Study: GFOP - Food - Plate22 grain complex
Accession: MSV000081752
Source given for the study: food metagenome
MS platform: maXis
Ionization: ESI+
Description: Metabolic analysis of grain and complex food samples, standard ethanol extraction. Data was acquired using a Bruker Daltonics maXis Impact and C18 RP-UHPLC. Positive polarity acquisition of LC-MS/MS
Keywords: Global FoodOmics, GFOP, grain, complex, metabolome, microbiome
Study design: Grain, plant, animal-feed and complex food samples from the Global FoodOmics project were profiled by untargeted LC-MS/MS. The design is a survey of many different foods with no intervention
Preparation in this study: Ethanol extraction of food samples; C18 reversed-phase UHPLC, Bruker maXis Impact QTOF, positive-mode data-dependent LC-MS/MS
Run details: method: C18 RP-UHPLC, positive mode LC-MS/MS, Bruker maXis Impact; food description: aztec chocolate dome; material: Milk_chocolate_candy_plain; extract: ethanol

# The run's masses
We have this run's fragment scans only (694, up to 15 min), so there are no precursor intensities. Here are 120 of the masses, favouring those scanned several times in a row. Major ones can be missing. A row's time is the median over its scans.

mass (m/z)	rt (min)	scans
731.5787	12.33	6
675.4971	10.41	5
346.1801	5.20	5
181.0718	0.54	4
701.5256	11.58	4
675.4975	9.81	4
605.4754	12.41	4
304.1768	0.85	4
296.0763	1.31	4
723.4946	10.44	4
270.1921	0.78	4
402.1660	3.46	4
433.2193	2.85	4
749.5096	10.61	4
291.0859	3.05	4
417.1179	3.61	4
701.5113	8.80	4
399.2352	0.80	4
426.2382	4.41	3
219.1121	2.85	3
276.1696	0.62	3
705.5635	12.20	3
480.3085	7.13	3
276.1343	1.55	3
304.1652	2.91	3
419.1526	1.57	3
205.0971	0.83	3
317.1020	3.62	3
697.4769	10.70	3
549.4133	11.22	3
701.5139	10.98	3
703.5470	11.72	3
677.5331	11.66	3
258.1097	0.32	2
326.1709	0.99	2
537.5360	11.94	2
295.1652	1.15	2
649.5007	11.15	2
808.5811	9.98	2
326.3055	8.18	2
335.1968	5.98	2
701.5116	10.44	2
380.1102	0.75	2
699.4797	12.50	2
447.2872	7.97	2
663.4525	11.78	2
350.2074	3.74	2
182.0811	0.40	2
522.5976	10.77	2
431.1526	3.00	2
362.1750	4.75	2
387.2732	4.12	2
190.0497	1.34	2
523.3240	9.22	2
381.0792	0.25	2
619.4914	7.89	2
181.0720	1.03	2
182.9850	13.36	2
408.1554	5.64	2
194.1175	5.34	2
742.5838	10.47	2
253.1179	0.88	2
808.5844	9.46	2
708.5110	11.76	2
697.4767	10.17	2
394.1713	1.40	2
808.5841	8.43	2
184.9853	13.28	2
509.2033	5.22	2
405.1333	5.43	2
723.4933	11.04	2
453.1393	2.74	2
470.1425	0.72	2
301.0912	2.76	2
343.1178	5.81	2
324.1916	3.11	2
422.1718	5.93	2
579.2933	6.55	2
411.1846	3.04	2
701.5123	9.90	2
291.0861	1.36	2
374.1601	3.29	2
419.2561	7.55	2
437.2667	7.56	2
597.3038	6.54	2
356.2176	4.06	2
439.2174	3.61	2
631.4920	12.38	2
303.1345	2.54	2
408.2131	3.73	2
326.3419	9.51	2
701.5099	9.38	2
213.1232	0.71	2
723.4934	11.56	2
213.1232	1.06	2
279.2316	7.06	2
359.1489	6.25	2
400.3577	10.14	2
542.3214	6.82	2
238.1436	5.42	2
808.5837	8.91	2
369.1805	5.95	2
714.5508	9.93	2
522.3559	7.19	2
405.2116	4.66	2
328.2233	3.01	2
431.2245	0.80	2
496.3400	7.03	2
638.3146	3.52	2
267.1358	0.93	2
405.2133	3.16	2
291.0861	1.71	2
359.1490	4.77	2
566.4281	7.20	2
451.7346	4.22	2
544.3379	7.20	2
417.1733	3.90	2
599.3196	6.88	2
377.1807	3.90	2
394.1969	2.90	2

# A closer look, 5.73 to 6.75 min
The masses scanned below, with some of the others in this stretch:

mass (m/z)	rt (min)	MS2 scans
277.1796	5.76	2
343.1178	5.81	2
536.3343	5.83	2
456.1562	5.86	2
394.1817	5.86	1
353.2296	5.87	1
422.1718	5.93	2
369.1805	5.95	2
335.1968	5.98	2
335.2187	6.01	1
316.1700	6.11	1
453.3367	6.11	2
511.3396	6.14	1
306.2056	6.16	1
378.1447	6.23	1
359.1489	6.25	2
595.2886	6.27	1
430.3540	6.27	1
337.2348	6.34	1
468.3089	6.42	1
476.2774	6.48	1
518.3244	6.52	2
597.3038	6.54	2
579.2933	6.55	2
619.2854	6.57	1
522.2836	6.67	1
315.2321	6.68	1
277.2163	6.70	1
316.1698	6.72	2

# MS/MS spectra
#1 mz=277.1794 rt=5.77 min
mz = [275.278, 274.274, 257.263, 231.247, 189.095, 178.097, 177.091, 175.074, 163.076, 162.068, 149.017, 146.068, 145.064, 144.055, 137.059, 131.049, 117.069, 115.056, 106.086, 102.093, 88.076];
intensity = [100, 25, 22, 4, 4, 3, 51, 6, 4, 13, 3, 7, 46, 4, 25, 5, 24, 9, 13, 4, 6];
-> Ion formula C17H25O3+; adduct and structure open. This scan alone may not settle the call. Much of the strong signal is not assigned to this ion.

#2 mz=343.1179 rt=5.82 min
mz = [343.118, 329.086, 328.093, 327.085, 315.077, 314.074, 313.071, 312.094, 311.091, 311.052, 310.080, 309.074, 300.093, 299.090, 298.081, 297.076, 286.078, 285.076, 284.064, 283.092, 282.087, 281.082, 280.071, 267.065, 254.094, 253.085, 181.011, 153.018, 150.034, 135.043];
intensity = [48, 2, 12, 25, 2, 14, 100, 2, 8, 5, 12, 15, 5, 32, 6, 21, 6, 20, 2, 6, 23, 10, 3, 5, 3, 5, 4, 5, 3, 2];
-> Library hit: Scutellarein tetramethyl ether; C19H18O6; [M+H]+; COc1ccc(-c2cc(=O)c3c(OC)c(OC)c(OC)cc3o2)cc1.
Peaks:
153.018: C7H5O4+ (C12H14O2 lost)
253.085: C16H13O3+ (C3H6O3 lost)
267.065: C16H11O4+ (C3H8O2 lost)
281.082: C17H13O4+ (C2H6O2 lost)
282.087: C17H14O4+•
285.076: C16H13O5+ (C3H6O lost)
297.076: C17H13O5+ (C2H6O lost)
311.091: C18H15O5+ (CH4O lost)
313.071: C17H13O6+ (C2H6 lost)
327.085: C18H15O6+ (CH4 lost)
328.093: C18H16O6+•
343.118: C19H19O6+ precursor

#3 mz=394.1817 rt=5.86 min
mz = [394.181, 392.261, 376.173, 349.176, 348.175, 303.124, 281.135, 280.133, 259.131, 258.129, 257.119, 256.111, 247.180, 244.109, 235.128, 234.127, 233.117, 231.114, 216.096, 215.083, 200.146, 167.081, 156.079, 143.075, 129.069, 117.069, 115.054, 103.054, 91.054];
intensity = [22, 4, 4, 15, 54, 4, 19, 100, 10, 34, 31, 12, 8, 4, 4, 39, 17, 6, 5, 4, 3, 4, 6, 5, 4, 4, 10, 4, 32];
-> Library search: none. No formula scored well. Losses from the precursor: CH2O2 to 348.175. Low-mass fragments fit 115.054 C9H7+, 91.054 C7H7+. Possible markers: 91.054 (benzyl or tropylium).

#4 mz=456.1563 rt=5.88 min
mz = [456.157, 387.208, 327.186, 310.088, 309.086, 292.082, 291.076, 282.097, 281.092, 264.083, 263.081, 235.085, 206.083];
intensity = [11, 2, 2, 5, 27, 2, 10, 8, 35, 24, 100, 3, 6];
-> Likely formula C26H21N3O5 ([M+H]+, ion C26H22N3O5+). Estimated probability 0.92.
Peaks:
263.081: C16H11N2O2+ (C10H11NO3 lost)
281.092: C16H13N2O3+ (C10H9NO2 lost)
291.076: C17H11N2O3+ (C9H11NO2 lost)
309.086: C17H13N2O4+ (C9H9NO lost)
456.157: C26H22N3O5+ precursor
Structure candidates for C26H21N3O5 [M+H]+, most likely first:
O=C(NC(Cc1ccccc1)C(=O)O)c1cc2c([nH]c3ccccc32)c(-c2ccc(CO)o2)n1 (in silico) (21%)
none of these (79%)

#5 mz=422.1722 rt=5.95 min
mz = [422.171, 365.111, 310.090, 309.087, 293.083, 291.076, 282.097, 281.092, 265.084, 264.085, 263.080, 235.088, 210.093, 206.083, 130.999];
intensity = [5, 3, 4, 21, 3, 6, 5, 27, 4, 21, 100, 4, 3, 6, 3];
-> Likely formula C23H23N3O5 ([M+H]+, ion C23H24N3O5+). Estimated probability 0.90. Class: Harmala alkaloids.
Peaks:
263.080: C16H11N2O2+ (C7H13NO3 lost)
281.092: C16H13N2O3+ (C7H11NO2 lost)
291.076: C17H11N2O3+ (C6H13NO2 lost)
309.087: C17H13N2O4+ (C6H11NO lost)
422.171: C23H24N3O5+ precursor
Structure candidates for C23H23N3O5 [M+H]+, most likely first:
CC(C)CC(NC(=O)c1cc2c([nH]c3ccccc32)c(-c2ccc(CO)o2)n1)C(=O)O (in silico) (11%)
CCC(C)C(NC(=O)c1cc2c([nH]c3ccccc32)c(-c2ccc(CO)o2)n1)C(=O)O (in silico) (8%)
none of these (81%)

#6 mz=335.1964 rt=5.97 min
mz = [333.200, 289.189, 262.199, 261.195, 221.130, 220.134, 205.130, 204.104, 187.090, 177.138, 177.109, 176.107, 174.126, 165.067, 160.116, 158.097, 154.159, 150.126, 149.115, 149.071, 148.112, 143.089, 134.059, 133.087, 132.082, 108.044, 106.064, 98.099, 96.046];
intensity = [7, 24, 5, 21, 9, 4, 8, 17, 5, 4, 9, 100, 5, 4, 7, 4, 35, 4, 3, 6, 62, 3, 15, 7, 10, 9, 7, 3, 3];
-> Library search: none. Ranked ion formulas (unconfirmed): C18H27N2O4+, score 0.70. If right, neutral C18H26N2O4, [M+H]+. Under C18H27N2O4+: peaks explained: 220.134 C13H18NO2+, 176.107 C11H14NO+, 158.097 C11H12N+, 154.159 C10H20N+, 149.071 C8H9N2O+, 148.112 C10H14N+, 108.044 C6H6NO+, 106.064 C7H8N+.

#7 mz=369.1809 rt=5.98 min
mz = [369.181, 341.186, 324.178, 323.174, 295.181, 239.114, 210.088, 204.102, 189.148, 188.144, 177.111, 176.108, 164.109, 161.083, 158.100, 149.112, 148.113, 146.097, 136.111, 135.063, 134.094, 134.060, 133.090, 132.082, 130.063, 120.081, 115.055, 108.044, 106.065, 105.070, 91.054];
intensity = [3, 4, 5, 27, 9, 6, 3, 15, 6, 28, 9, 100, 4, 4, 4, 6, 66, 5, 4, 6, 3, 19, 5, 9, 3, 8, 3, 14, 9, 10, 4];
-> Likely formula C21H24N2O4 ([M+H]+, ion C21H25N2O4+). Estimated probability 0.78. Class: Carboxylic acids and derivatives.
Peaks:
105.070: C8H9+
106.065: C7H8N+
108.044: C6H6NO+
120.081: C8H10N+
134.060: C8H8NO+
146.097: C10H12N+
148.113: C10H14N+
176.108: C11H14NO+ (C10H11NO3 lost)
188.144: C13H18N+ (C8H7NO4 lost)
204.102: C12H14NO2+ (C9H11NO2 lost)
295.181: C19H23N2O+ (C2H2O3 lost)
323.174: C20H23N2O2+ (CH2O2 lost)
369.181: C21H25N2O4+ precursor

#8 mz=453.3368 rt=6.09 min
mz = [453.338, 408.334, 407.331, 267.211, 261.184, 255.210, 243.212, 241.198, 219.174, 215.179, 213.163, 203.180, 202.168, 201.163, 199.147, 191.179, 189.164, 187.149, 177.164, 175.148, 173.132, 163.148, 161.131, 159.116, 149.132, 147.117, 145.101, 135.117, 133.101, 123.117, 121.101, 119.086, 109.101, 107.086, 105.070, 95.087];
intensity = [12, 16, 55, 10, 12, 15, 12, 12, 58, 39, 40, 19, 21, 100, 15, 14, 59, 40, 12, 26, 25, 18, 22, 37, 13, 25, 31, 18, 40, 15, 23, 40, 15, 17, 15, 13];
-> Ion formula C30H45O3+; adduct and structure open. Estimated probability 1.00.
Peaks:
105.070: C8H9+
107.086: C8H11+
109.101: C8H13+
119.086: C9H11+
121.101: C9H13+
123.117: C9H15+
133.101: C10H13+
135.117: C10H15+
145.101: C11H13+
147.117: C11H15+
149.132: C11H17+
159.116: C12H15+
163.148: C12H19+
173.132: C13H17+
175.148: C13H19+
177.164: C13H21+
187.149: C14H19+
189.164: C14H21+
191.179: C14H23+
201.163: C15H21+
203.180: C15H23+
213.163: C16H21+
215.179: C16H23+
219.174: C15H23O+
243.212: C18H27+
255.210: C19H27+ (C11H18O3 lost)
267.211: C20H27+ (C10H18O3 lost)
407.331: C29H43O+ (CH2O2 lost)
453.338: C30H45O3+ precursor

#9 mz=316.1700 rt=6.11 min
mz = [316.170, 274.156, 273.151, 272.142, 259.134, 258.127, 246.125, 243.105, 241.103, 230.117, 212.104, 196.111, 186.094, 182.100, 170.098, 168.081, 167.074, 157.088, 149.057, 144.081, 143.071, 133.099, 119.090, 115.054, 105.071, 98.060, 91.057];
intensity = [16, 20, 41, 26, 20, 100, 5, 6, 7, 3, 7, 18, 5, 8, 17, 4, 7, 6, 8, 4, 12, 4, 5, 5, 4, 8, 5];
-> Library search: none. Ranked ion formulas (unconfirmed): C22H22NO+, score 0.80. If right, neutral C22H21NO, [M+H]+. Under C22H22NO+: fragment formulas: 272.142 C20H18N+, 258.127 C19H16N+, 170.098 C12H12N+, 144.081 C10H10N+, 115.054 C9H7+, 98.060 C5H8NO+.

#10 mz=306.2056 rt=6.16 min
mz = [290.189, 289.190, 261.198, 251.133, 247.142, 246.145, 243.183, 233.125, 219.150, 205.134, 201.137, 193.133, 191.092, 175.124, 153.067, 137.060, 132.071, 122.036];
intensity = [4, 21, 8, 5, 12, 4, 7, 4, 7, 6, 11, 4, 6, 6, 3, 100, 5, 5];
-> Ion formula probably C18H28NO3+. Estimated probability 0.82. Class: Phenols.
Peaks:
137.060: C8H9O2+ (C10H19NO lost)

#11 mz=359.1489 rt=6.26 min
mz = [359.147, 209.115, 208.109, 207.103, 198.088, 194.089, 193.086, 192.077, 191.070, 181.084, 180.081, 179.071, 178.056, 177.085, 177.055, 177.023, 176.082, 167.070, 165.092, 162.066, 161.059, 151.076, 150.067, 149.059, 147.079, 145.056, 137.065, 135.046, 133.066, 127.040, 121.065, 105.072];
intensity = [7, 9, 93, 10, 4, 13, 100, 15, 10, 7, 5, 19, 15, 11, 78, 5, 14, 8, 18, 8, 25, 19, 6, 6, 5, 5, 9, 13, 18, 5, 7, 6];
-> Likely formula C20H22O6 ([M+H]+, ion C20H23O6+). Estimated probability 0.75.
Peaks:
121.065: C8H9O+
127.040: C6H7O3+
133.066: C9H9O+
151.076: C9H11O2+
167.070: C9H11O3+ (C11H12O3 lost)
177.055: C10H9O3+ (C10H14O3 lost)
179.071: C10H11O3+ (C10H12O3 lost)
191.070: C11H11O3+ (C9H12O3 lost)
193.086: C11H13O3+ (C9H10O3 lost)
208.109: C12H16O3+•
359.147: C20H23O6+ precursor
Structure candidates for C20H22O6 [M+H]+, most likely first:
COc1cc(C2Oc3cc(C(C)=O)ccc3OC2C)cc(OC)c1OC (in silico) (15%)
none of these (85%)

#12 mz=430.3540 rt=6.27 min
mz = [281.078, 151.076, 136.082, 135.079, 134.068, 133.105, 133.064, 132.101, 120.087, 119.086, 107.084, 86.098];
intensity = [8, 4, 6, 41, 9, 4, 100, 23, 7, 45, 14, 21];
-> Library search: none. No formula scored well. Low-mass fragments fit 119.086 C9H11+.

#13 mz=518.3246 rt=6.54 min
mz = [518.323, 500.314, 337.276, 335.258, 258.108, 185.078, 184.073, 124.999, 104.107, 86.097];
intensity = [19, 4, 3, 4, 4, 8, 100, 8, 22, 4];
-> lysophosphatidylcholine; LPC 18:3; C26H48NO7P; [M+H]+. Double-bond position and branching are not determined.
Peaks:
86.097: C5H12N+
104.107: C5H14NO+
124.999: C2H6O4P+
184.073: C5H15NO4P+
518.323: C26H49NO7P+ precursor

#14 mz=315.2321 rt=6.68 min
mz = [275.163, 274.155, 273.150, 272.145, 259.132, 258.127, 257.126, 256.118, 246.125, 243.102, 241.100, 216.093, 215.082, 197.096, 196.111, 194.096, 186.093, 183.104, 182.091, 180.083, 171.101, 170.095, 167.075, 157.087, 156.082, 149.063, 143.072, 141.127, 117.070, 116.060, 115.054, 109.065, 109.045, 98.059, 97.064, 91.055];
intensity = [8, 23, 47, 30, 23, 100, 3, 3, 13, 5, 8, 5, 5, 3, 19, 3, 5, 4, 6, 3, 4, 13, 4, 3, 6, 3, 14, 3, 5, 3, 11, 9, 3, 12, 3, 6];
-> Ion formula probably C21H31O2+. Much of the strong signal is not assigned to this ion.

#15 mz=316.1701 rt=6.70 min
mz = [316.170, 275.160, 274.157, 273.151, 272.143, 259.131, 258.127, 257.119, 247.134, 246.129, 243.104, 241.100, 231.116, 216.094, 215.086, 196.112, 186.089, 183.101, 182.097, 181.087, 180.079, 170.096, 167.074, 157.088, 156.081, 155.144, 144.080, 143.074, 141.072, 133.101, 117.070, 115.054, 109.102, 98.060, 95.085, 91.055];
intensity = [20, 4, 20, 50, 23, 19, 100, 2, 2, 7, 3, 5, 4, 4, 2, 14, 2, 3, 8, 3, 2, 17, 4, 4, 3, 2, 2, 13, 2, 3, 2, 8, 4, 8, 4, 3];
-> Level 4: C22H22NO+.
Peaks:
95.085: C7H11+
98.060: C5H8NO+
115.054: C9H7+
143.074: C10H9N+•
170.096: C12H12N+ (C10H10O lost)
182.097: C13H12N+ (C9H10O lost)
196.112: C14H14N+ (C8H8O lost)
246.129: C18H16N+ (C4H6O lost)
258.127: C19H16N+ (C3H6O lost)
272.143: C20H18N+ (C2H4O lost)
273.151: C20H19N+•
316.170: C22H22NO+ precursor

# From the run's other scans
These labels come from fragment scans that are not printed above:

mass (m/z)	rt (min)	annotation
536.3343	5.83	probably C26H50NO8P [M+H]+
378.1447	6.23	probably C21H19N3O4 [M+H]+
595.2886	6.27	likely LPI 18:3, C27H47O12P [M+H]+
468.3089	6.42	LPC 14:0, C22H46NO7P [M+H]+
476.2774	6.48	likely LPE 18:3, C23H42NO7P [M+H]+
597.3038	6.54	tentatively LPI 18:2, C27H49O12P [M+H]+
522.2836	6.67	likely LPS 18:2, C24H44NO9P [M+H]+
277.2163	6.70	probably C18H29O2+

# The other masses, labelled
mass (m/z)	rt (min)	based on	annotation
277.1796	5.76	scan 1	probably C17H25O3+ (the spectrum may be mixed)
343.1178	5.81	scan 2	putatively Scutellarein tetramethyl ether, C19H18O6 [M+H]+
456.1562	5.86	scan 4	probably C26H21N3O5 [M+H]+
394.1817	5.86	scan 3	unknown
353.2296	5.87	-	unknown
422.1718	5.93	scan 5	probably C23H23N3O5 [M+H]+
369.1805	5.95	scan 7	probably C21H24N2O4 [M+H]+
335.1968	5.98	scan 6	unknown
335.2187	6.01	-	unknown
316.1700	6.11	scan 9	unknown
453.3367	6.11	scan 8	C30H45O3+
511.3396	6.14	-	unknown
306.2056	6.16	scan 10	tentatively C18H28NO3+
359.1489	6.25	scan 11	probably C20H22O6 [M+H]+
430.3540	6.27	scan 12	unknown
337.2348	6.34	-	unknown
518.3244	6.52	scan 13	LPC 18:3, C26H48NO7P [M+H]+
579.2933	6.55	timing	probably [M+H-H2O]+ of the molecule that gives 597.3038 (tentatively LPI 18:2)
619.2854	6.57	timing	probably [M+Na]+ of the molecule that gives 597.3038 (tentatively LPI 18:2)
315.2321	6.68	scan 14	tentatively C21H31O2+ (the spectrum may be mixed)
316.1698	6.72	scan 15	C22H22NO+

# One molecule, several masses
- At 6.54 min, 3 masses probably come from one molecule, tentatively LPI 18:2 (C27H49O12P): 597.3038 [M+H]+, 619.2854 [M+Na]+ and 579.2933 [M+H-H2O]+.